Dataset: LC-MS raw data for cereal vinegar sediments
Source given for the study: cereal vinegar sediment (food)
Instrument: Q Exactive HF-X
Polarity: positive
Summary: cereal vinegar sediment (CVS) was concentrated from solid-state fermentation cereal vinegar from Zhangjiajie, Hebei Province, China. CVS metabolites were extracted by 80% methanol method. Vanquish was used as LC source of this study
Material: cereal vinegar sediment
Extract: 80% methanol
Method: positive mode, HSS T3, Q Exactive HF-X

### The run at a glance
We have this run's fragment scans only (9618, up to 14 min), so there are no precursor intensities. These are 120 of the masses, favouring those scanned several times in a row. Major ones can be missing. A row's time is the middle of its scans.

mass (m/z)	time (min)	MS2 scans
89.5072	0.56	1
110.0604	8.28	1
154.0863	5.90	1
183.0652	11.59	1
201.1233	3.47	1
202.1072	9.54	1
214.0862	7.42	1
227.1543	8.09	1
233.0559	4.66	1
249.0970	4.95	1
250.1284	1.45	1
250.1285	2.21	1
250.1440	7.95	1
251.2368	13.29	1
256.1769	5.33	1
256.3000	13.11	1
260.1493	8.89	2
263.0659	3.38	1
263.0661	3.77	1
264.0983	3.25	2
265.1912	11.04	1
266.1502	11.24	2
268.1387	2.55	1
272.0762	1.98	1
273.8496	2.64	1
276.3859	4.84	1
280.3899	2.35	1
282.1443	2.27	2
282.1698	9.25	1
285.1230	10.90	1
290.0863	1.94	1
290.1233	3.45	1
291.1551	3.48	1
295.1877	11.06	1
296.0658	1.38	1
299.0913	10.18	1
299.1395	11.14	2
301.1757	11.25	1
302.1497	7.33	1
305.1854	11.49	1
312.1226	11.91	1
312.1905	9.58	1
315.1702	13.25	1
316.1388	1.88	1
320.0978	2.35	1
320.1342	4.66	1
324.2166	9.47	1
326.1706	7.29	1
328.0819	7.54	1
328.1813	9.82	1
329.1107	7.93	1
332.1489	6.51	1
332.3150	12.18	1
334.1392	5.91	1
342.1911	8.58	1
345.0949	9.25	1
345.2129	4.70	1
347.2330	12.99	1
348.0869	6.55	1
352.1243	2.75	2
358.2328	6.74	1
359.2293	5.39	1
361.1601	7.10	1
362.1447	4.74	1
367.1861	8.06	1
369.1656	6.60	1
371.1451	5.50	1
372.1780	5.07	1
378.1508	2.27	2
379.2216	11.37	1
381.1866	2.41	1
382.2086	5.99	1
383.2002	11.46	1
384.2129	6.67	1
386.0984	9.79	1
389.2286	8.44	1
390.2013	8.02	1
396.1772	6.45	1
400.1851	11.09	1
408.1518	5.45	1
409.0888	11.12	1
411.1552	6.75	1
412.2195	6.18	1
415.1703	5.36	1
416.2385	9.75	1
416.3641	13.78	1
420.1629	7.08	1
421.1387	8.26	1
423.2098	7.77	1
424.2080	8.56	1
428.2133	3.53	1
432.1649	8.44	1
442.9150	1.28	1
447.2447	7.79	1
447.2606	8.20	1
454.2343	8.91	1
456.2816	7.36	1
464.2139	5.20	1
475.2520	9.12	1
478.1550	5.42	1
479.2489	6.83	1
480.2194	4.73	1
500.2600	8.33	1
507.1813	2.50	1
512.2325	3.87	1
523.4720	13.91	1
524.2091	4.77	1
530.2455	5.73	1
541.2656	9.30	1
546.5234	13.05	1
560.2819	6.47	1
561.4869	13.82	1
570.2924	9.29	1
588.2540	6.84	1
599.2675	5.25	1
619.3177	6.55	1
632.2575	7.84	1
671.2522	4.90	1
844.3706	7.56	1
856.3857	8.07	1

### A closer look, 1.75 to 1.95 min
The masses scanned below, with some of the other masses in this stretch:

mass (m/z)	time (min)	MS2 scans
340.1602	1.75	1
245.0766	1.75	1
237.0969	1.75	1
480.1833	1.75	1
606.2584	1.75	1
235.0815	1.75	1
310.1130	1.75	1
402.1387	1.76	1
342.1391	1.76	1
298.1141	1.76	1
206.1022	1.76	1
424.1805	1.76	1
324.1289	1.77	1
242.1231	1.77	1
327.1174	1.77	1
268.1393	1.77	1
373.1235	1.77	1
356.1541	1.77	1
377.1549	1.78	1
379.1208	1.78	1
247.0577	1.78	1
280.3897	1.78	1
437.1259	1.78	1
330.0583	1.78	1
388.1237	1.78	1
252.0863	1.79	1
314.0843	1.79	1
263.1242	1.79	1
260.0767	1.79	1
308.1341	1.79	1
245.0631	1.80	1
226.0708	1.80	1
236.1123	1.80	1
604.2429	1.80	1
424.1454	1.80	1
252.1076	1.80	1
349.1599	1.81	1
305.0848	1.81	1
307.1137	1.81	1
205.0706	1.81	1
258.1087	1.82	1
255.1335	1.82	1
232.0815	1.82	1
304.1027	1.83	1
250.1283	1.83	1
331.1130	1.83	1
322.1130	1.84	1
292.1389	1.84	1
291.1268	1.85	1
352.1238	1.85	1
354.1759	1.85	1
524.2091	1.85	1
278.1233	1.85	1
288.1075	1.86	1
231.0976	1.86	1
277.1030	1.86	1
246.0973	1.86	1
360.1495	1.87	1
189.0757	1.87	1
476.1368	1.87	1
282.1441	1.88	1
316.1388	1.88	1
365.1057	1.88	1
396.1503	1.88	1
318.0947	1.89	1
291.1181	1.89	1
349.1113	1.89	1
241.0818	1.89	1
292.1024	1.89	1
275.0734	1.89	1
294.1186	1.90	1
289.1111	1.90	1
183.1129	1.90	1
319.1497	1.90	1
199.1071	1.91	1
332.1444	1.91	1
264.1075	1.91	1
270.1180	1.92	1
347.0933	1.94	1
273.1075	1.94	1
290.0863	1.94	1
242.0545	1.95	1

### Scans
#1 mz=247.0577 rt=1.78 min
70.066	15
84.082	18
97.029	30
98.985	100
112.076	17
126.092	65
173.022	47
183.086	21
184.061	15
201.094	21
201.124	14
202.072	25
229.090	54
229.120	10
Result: Low-mass fragments fit 97.029 C5H5O2+.

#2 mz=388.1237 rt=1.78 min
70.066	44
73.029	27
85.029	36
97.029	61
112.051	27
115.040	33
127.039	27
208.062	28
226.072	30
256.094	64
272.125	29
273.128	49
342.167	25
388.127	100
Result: Best ion formula, uncertain: C16H22NO10+.
Fragment ions:
  m/z 70.066 C4H8N+
  m/z 73.029 C3H5O2+
  m/z 85.029 C4H5O2+
  m/z 97.029 C5H5O2+
  m/z 115.040 C5H7O3+
  m/z 127.039 C6H7O3+
  m/z 208.062 C10H10NO4+
  m/z 226.072 C10H12NO5+
  m/z 388.127 precursor

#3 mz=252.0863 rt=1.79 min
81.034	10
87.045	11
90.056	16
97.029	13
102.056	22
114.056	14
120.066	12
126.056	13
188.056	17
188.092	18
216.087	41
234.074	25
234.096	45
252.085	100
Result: Low-mass fragments fit 126.056 C6H8NO2+, 120.066 C4H10NO3+, 114.056 C5H8NO2+, 102.056 C4H8NO2+, 97.029 C5H5O2+, 90.056 C3H8NO2+, 87.045 C4H7O2+, 81.034 C5H5O+.

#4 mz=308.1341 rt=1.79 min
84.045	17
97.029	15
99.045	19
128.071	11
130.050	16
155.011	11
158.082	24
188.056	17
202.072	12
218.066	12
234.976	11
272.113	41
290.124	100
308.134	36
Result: Likely formula C12H21NO8 ([M+H]+, ion C12H22NO8+).
Fragment ions:
  m/z 84.045 C4H6NO+
  m/z 97.029 C5H5O2+
  m/z 99.045 C5H7O2+
  m/z 128.071 C6H10NO2+
  m/z 130.050 C5H8NO3+
  m/z 158.082 C7H12NO3+
  m/z 188.056 C7H10NO5+
  m/z 202.072 C8H12NO5+
  m/z 218.066 C8H12NO6+
  m/z 272.113 C12H18NO6+
  m/z 290.124 C12H20NO7+
  m/z 308.134 precursor

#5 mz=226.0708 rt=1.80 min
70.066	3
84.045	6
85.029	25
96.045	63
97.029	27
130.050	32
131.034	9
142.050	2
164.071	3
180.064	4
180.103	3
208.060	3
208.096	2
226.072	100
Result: The ion is C10H12NO5+.
Fragment ions:
  m/z 70.066 C4H8N+
  m/z 84.045 C4H6NO+
  m/z 85.029 C4H5O2+
  m/z 96.045 C5H6NO+
  m/z 97.029 C5H5O2+
  m/z 130.050 C5H8NO3+
  m/z 131.034 C5H7O4+
  m/z 164.071 C9H10NO2+
  m/z 226.072 precursor

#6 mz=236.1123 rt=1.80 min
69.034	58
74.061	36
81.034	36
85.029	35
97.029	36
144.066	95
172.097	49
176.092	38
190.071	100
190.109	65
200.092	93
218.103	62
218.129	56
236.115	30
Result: Likely formula C9H17NO6 ([M+H]+, ion C9H18NO6+).
Fragment ions:
  m/z 69.034 C4H5O+
  m/z 74.061 C3H8NO+
  m/z 81.034 C5H5O+
  m/z 85.029 C4H5O2+
  m/z 97.029 C5H5O2+
  m/z 144.066 C6H10NO3+
  m/z 172.097 C8H14NO3+
  m/z 176.092 C7H14NO4+
  m/z 190.071 C7H12NO5+
  m/z 200.092 C9H14NO4+
  m/z 218.103 C9H16NO5+
  m/z 236.115 precursor

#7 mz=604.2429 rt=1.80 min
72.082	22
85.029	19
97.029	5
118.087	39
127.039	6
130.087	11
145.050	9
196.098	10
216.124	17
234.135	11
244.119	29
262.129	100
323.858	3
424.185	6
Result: Likely formula C23H41NO17 ([M+H]+, ion C23H42NO17+).
Fragment ions:
  m/z 72.082 C4H10N+
  m/z 85.029 C4H5O2+
  m/z 97.029 C5H5O2+
  m/z 118.087 C5H12NO2+
  m/z 127.039 C6H7O3+
  m/z 130.087 C6H12NO2+
  m/z 145.050 C6H9O4+
  m/z 196.098 C10H14NO3+
  m/z 216.124 C10H18NO4+
  m/z 234.135 C10H20NO5+
  m/z 244.119 C11H18NO5+
  m/z 262.129 C11H20NO6+

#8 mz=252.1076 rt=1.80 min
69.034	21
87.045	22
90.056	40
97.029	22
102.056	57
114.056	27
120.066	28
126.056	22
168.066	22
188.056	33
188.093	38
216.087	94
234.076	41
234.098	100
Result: Likely formula C9H17NO7 ([M+H]+, ion C9H18NO7+).
Fragment ions:
  m/z 69.034 C4H5O+
  m/z 87.045 C4H7O2+
  m/z 90.056 C3H8NO2+
  m/z 97.029 C5H5O2+
  m/z 102.056 C4H8NO2+
  m/z 114.056 C5H8NO2+
  m/z 120.066 C4H10NO3+
  m/z 126.056 C6H8NO2+
  m/z 168.066 C8H10NO3+
  m/z 188.056 C7H10NO5+
  m/z 188.093 C8H14NO4+
  m/z 216.087 C9H14NO5+
  m/z 234.098 C9H16NO6+

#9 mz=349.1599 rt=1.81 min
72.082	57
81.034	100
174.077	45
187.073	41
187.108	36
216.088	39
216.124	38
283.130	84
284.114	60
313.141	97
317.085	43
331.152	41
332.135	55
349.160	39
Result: Best ion formula, uncertain: C14H25N2O8+. Another ion of the same compound would help confirm this.
Fragment ions:
  m/z 72.082 C4H10N+
  m/z 81.034 C5H5O+
  m/z 174.077 C7H12NO4+
  m/z 187.073 C7H11N2O4+
  m/z 187.108 C8H15N2O3+
  m/z 216.088 C9H14NO5+
  m/z 216.124 C10H18NO4+
  m/z 283.130 C13H19N2O5+
  m/z 284.114 C13H18NO6+
  m/z 313.141 C14H21N2O6+
  m/z 331.152 C14H23N2O7+
  m/z 332.135 C14H22NO8+
  m/z 349.160 precursor

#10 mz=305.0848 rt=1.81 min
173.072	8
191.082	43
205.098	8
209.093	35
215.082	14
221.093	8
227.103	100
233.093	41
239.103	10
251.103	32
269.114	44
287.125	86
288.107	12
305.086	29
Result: Reads as calcium adduct ion (CaC10H21N2O4S+).

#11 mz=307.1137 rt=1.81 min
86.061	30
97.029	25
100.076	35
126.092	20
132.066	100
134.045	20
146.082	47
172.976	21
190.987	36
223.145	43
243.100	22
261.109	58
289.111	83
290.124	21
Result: Likely formula C11H18N2O8 ([M+H]+, ion C11H19N2O8+).
Fragment ions:
  m/z 86.061 C4H8NO+
  m/z 97.029 C5H5O2+
  m/z 100.076 C5H10NO+
  m/z 126.092 C7H12NO+
  m/z 132.066 C5H10NO3+
  m/z 134.045 C4H8NO4+
  m/z 146.082 C6H12NO3+
  m/z 261.109 C10H17N2O6+

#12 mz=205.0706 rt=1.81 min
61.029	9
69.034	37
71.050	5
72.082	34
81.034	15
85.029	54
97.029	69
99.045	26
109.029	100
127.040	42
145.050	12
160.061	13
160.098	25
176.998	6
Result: The ion is C8H13O6+.
Fragment ions:
  m/z 61.029 C2H5O2+
  m/z 69.034 C4H5O+
  m/z 71.050 C4H7O+
  m/z 81.034 C5H5O+
  m/z 85.029 C4H5O2+
  m/z 97.029 C5H5O2+
  m/z 99.045 C5H7O2+
  m/z 109.029 C6H5O2+
  m/z 127.040 C6H7O3+
  m/z 145.050 C6H9O4+

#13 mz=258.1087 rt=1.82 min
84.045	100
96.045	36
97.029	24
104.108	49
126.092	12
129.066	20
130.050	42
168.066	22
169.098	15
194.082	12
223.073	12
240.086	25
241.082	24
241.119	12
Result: Best ion formula, uncertain: C10H16N3O5+. Class: Carboxylic acids and derivatives.
Fragment ions:
  m/z 84.045 C4H6NO+
  m/z 96.045 C5H6NO+
  m/z 97.029 C5H5O2+
  m/z 126.092 C7H12NO+
  m/z 129.066 C5H9N2O2+
  m/z 130.050 C5H8NO3+
  m/z 168.066 C8H10NO3+
  m/z 169.098 C8H13N2O2+
  m/z 223.073 C10H11N2O4+
  m/z 241.082 C10H13N2O5+

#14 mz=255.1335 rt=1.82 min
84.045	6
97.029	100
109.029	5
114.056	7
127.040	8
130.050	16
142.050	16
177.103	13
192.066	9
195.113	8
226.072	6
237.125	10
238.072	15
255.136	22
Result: The ion is C12H19N2O4+.
Fragment ions:
  m/z 84.045 C4H6NO+
  m/z 97.029 C5H5O2+
  m/z 109.029 C6H5O2+
  m/z 114.056 C5H8NO2+
  m/z 127.040 C6H7O3+
  m/z 130.050 C5H8NO3+
  m/z 142.050 C6H8NO3+
  m/z 177.103 C10H13N2O+
  m/z 192.066 C10H10NO3+
  m/z 195.113 C10H15N2O2+
  m/z 237.125 C12H17N2O3+
  m/z 255.136 precursor

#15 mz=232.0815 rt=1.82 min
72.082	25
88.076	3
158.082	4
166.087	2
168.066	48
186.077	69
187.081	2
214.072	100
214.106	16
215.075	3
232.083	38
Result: The ion is C9H14NO6+. Class: Carboxylic acids and derivatives.
Fragment ions:
  m/z 72.082 C4H10N+
  m/z 168.066 C8H10NO3+
  m/z 186.077 C8H12NO4+
  m/z 214.072 C9H12NO5+
  m/z 232.083 precursor

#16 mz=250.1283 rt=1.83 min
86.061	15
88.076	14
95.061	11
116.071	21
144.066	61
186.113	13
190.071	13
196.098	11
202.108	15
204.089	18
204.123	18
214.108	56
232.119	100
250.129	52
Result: Likely formula C10H19NO6 ([M+H]+, ion C10H20NO6+).
Fragment ions:
  m/z 86.061 C4H8NO+
  m/z 88.076 C4H10NO+
  m/z 116.071 C5H10NO2+
  m/z 144.066 C6H10NO3+
  m/z 186.113 C9H16NO3+
  m/z 190.071 C7H12NO5+
  m/z 196.098 C10H14NO3+
  m/z 202.108 C9H16NO4+
  m/z 204.123 C9H18NO4+
  m/z 214.108 C10H16NO4+
  m/z 232.119 C10H18NO5+
  m/z 250.129 precursor

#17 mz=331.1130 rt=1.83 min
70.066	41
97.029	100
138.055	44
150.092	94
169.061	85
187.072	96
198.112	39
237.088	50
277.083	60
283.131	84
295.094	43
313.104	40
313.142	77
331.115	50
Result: Precursor ion composition C13H19N2O8+; no structure assigned.
Fragment ions:
  m/z 70.066 C4H8N+
  m/z 97.029 C5H5O2+
  m/z 138.055 C7H8NO2+
  m/z 150.092 C9H12NO+
  m/z 169.061 C7H9N2O3+
  m/z 187.072 C7H11N2O4+
  m/z 237.088 C11H13N2O4+
  m/z 277.083 C13H13N2O5+
  m/z 295.094 C13H15N2O6+
  m/z 313.104 C13H17N2O7+
  m/z 331.115 precursor

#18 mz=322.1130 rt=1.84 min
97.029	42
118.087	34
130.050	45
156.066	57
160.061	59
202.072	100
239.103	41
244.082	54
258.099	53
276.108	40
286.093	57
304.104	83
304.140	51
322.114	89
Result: The ion is C12H20NO9+. Class: Carboxylic acids and derivatives.
Fragment ions:
  m/z 97.029 C5H5O2+
  m/z 118.087 C5H12NO2+
  m/z 130.050 C5H8NO3+
  m/z 156.066 C7H10NO3+
  m/z 160.061 C6H10NO4+
  m/z 202.072 C8H12NO5+
  m/z 244.082 C10H14NO6+
  m/z 258.099 C11H16NO6+
  m/z 276.108 C11H18NO7+
  m/z 286.093 C12H16NO7+
  m/z 304.104 C12H18NO8+
  m/z 322.114 precursor

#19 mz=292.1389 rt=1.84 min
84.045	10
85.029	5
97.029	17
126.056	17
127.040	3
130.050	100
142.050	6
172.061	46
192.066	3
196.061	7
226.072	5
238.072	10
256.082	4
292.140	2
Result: The ion is C12H22NO7+.
Fragment ions:
  m/z 84.045 C4H6NO+
  m/z 85.029 C4H5O2+
  m/z 97.029 C5H5O2+
  m/z 126.056 C6H8NO2+
  m/z 130.050 C5H8NO3+
  m/z 142.050 C6H8NO3+
  m/z 172.061 C7H10NO4+
  m/z 196.061 C9H10NO4+
  m/z 226.072 C10H12NO5+
  m/z 292.140 precursor

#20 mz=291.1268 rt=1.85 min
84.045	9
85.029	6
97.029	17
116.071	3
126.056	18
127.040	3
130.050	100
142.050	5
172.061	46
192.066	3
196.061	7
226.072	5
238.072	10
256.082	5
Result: Low-mass fragments fit 97.029 C5H5O2+, 85.029 C4H5O2+, 84.045 C4H6NO+.

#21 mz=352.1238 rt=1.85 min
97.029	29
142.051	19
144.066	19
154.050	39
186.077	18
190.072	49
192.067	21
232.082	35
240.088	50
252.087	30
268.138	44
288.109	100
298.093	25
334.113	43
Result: The ion is C13H22NO10+.
Fragment ions:
  m/z 97.029 C5H5O2+
  m/z 142.051 C6H8NO3+
  m/z 144.066 C6H10NO3+
  m/z 154.050 C7H8NO3+
  m/z 186.077 C8H12NO4+
  m/z 190.072 C7H12NO5+
  m/z 192.067 C10H10NO3+
  m/z 232.082 C9H14NO6+
  m/z 240.088 C11H14NO5+
  m/z 288.109 C12H18NO7+
  m/z 298.093 C13H16NO7+

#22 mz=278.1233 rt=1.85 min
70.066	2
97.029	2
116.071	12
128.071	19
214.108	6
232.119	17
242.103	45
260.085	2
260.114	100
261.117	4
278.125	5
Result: The ion is C11H20NO7+. Class: Carboxylic acids and derivatives.
Fragment ions:
  m/z 116.071 C5H10NO2+
  m/z 128.071 C6H10NO2+
  m/z 214.108 C10H16NO4+
  m/z 232.119 C10H18NO5+
  m/z 242.103 C11H16NO5+
  m/z 260.114 C11H18NO6+
  m/z 278.125 precursor

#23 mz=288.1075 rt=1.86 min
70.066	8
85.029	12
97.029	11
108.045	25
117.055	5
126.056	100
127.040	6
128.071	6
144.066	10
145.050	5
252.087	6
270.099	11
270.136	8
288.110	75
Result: The ion is C12H18NO7+.
Fragment ions:
  m/z 70.066 C4H8N+
  m/z 85.029 C4H5O2+
  m/z 97.029 C5H5O2+
  m/z 108.045 C6H6NO+
  m/z 117.055 C5H9O3+
  m/z 126.056 C6H8NO2+
  m/z 127.040 C6H7O3+
  m/z 128.071 C6H10NO2+
  m/z 144.066 C6H10NO3+
  m/z 145.050 C6H9O4+
  m/z 252.087 C12H14NO5+
  m/z 270.099 C12H16NO6+
  m/z 288.110 precursor

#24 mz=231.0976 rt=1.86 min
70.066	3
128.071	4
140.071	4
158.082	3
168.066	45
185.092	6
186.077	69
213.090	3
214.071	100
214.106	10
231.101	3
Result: Likely formula C9H14N2O5 ([M+H]+, ion C9H15N2O5+).
Fragment ions:
  m/z 168.066 C8H10NO3+
  m/z 185.092 C8H13N2O3+
  m/z 186.077 C8H12NO4+
  m/z 214.071 C9H12NO5+
  m/z 231.101 precursor

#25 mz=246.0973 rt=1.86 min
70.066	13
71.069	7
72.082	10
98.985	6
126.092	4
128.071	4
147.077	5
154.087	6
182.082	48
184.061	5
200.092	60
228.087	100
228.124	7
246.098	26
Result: The ion is C10H16NO6+. Class: Carboxylic acids and derivatives.
Fragment ions:
  m/z 70.066 C4H8N+
  m/z 72.082 C4H10N+
  m/z 126.092 C7H12NO+
  m/z 154.087 C8H12NO2+
  m/z 182.082 C9H12NO3+
  m/z 184.061 C8H10NO4+
  m/z 200.092 C9H14NO4+
  m/z 228.087 C10H14NO5+
  m/z 246.098 precursor

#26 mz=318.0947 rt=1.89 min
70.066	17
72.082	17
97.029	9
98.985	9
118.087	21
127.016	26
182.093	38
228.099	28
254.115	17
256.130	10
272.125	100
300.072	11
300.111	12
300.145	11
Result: Low-mass fragments fit 118.087 C5H12NO2+, 97.029 C5H5O2+, 72.082 C4H10N+, 70.066 C4H8N+. Commonly read as 70.066 (proline immonium), though other structures fit.

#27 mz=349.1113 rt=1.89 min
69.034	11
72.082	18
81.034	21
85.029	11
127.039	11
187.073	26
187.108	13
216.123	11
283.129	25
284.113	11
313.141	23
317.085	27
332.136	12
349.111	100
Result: Low-mass fragments fit 127.039 C6H7O3+, 85.029 C4H5O2+, 81.034 C5H5O+, 72.082 C4H10N+, 69.034 C4H5O+.

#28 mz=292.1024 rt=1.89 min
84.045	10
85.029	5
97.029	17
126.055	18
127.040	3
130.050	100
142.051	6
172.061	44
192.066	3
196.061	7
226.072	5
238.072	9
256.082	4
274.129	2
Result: The ion is C11H18NO8+.
Fragment ions:
  m/z 84.045 C4H6NO+
  m/z 85.029 C4H5O2+
  m/z 97.029 C5H5O2+
  m/z 126.055 C6H8NO2+
  m/z 130.050 C5H8NO3+
  m/z 142.051 C6H8NO3+
  m/z 172.061 C7H10NO4+
  m/z 196.061 C9H10NO4+
  m/z 226.072 C10H12NO5+
  m/z 238.072 C11H12NO5+
  m/z 256.082 C11H14NO6+

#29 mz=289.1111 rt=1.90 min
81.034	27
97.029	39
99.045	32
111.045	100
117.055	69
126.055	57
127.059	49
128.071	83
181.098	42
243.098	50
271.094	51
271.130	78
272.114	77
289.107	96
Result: Best ion formula, uncertain: C12H18NO7+. The selected precursor is its M+1 isotope peak.

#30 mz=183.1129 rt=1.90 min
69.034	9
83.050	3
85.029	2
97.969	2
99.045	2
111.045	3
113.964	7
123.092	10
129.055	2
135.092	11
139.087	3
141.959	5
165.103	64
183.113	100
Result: Likely formula C9H14N2O2 ([M+H]+, ion C9H15N2O2+).
Fragment ions:
  m/z 69.034 C4H5O+
  m/z 83.050 C5H7O+
  m/z 111.045 C6H7O2+
  m/z 123.092 C7H11N2+
  m/z 135.092 C8H11N2+
  m/z 139.087 C7H11N2O+
  m/z 165.103 C9H13N2O+
  m/z 183.113 precursor

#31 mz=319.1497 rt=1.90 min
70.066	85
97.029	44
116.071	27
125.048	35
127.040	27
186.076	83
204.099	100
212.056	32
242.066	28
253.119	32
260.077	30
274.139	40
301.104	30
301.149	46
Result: Mass differences fit C3H9N to 260.077, C8H13NO5 to 116.071. Low-mass fragments fit 127.040 C6H7O3+, 116.071 C5H10NO2+, 97.029 C5H5O2+, 70.066 C4H8N+. Commonly read as 70.066 (proline immonium), though other structures fit.

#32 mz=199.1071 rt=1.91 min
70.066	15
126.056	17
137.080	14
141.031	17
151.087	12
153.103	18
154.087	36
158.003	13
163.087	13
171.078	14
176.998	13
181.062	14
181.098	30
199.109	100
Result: Best ion formula, uncertain: C9H15N2O3+.
Fragment ions:
  m/z 70.066 C4H8N+
  m/z 126.056 C6H8NO2+
  m/z 141.031 C5H5N2O3+
  m/z 151.087 C8H11N2O+
  m/z 153.103 C8H13N2O+
  m/z 154.087 C8H12NO2+
  m/z 163.087 C9H11N2O+
  m/z 171.078 C7H11N2O3+
  m/z 181.098 C9H13N2O2+
  m/z 199.109 precursor

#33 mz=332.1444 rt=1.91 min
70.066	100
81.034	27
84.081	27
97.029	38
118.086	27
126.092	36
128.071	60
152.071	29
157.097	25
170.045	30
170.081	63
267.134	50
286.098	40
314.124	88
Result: Low-mass fragments fit 128.071 C6H10NO2+, 126.092 C7H12NO+, 118.086 C5H12NO2+, 97.029 C5H5O2+, 84.081 C5H10N+, 81.034 C5H5O+, 70.066 C4H8N+. Commonly read as 84.081 (lysine or pipecolate immonium), 70.066 (proline immonium), though other structures fit.

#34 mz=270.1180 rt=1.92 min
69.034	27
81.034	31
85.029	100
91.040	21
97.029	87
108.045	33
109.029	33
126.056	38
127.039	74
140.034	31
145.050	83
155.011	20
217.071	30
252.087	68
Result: The ion is C9H20NO8+.
Fragment ions:
  m/z 69.034 C4H5O+
  m/z 81.034 C5H5O+
  m/z 85.029 C4H5O2+
  m/z 91.040 C3H7O3+
  m/z 97.029 C5H5O2+
  m/z 109.029 C6H5O2+
  m/z 127.039 C6H7O3+
  m/z 145.050 C6H9O4+
  m/z 217.071 C9H13O6+

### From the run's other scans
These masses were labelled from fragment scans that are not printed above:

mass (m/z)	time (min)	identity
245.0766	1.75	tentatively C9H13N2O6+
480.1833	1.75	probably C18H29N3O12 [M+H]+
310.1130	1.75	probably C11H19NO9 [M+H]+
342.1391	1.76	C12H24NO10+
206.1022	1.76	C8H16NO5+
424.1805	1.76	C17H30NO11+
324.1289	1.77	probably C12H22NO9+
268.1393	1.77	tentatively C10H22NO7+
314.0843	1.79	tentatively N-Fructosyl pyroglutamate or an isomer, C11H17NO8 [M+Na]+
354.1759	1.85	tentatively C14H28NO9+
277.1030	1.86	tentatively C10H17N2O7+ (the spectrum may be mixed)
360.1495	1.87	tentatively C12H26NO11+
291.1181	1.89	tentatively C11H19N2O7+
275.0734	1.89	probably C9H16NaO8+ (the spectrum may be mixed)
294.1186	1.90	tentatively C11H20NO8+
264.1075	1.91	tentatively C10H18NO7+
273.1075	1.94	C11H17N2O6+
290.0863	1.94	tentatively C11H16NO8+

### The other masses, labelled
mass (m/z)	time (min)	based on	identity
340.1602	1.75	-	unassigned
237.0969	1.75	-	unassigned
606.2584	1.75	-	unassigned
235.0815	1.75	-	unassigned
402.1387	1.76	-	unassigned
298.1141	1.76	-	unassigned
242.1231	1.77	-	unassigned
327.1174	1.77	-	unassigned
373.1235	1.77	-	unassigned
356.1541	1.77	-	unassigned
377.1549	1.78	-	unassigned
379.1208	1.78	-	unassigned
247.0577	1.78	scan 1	unassigned
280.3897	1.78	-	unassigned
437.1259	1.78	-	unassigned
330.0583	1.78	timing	probably [M+K]+ of the molecule that gives 314.0843 (tentatively N-Fructosyl pyroglutamate or an isomer)
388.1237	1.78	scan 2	tentatively C16H22NO10+
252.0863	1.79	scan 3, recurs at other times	unassigned (perhaps background, or a peak's tail)
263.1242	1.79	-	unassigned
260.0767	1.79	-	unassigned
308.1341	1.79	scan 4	probably C12H21NO8 [M+H]+
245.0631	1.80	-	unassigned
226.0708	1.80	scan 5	C10H12NO5+
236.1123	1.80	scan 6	probably C9H17NO6 [M+H]+
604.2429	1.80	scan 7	probably C23H41NO17 [M+H]+
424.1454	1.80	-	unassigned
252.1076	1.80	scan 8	probably C9H17NO7 [M+H]+
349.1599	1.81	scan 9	tentatively C14H25N2O8+
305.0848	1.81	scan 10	probably a calcium adduct ion
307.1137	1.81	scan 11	probably C11H18N2O8 [M+H]+
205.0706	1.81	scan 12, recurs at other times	C8H13O6+ (perhaps background, or a peak's tail)
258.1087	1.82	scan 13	tentatively C10H16N3O5+
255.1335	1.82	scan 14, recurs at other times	C12H19N2O4+ (perhaps background, or a peak's tail)
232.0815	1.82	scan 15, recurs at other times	C9H14NO6+ (perhaps background, or a peak's tail)
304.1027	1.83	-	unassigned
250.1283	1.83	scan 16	probably C10H19NO6 [M+H]+
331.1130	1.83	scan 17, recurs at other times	C13H19N2O8+ (perhaps background, or a peak's tail)
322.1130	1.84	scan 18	C12H20NO9+
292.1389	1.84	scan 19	C12H22NO7+
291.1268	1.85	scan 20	unassigned
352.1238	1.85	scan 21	C13H22NO10+
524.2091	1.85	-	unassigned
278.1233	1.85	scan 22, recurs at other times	C11H20NO7+ (perhaps background, or a peak's tail)
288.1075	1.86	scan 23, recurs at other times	C12H18NO7+ (perhaps background, or a peak's tail)
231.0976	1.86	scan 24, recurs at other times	probably C9H14N2O5 [M+H]+ (perhaps background, or a peak's tail)
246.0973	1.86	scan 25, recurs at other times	C10H16NO6+ (perhaps background, or a peak's tail)
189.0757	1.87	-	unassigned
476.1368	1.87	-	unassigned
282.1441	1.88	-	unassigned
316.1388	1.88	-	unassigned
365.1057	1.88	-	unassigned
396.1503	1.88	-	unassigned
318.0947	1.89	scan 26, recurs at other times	unassigned (perhaps background, or a peak's tail)
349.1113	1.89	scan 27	unassigned
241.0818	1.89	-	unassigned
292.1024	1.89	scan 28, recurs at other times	C11H18NO8+ (perhaps background, or a peak's tail)
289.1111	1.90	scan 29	perhaps an isotope peak of C12H18NO7+
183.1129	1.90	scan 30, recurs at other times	probably C9H14N2O2 [M+H]+ (perhaps background, or a peak's tail)
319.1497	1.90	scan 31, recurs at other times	unassigned (perhaps background, or a peak's tail)
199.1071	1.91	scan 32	tentatively C9H15N2O3+
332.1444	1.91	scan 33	unassigned
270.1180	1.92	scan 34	C9H20NO8+
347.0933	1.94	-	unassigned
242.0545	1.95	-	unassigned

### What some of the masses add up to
- At 1.79 min, 2 masses probably come from one molecule, tentatively N-Fructosyl pyroglutamate or an isomer (C11H17NO8): 314.0843 [M+Na]+ and 330.0583 [M+K]+.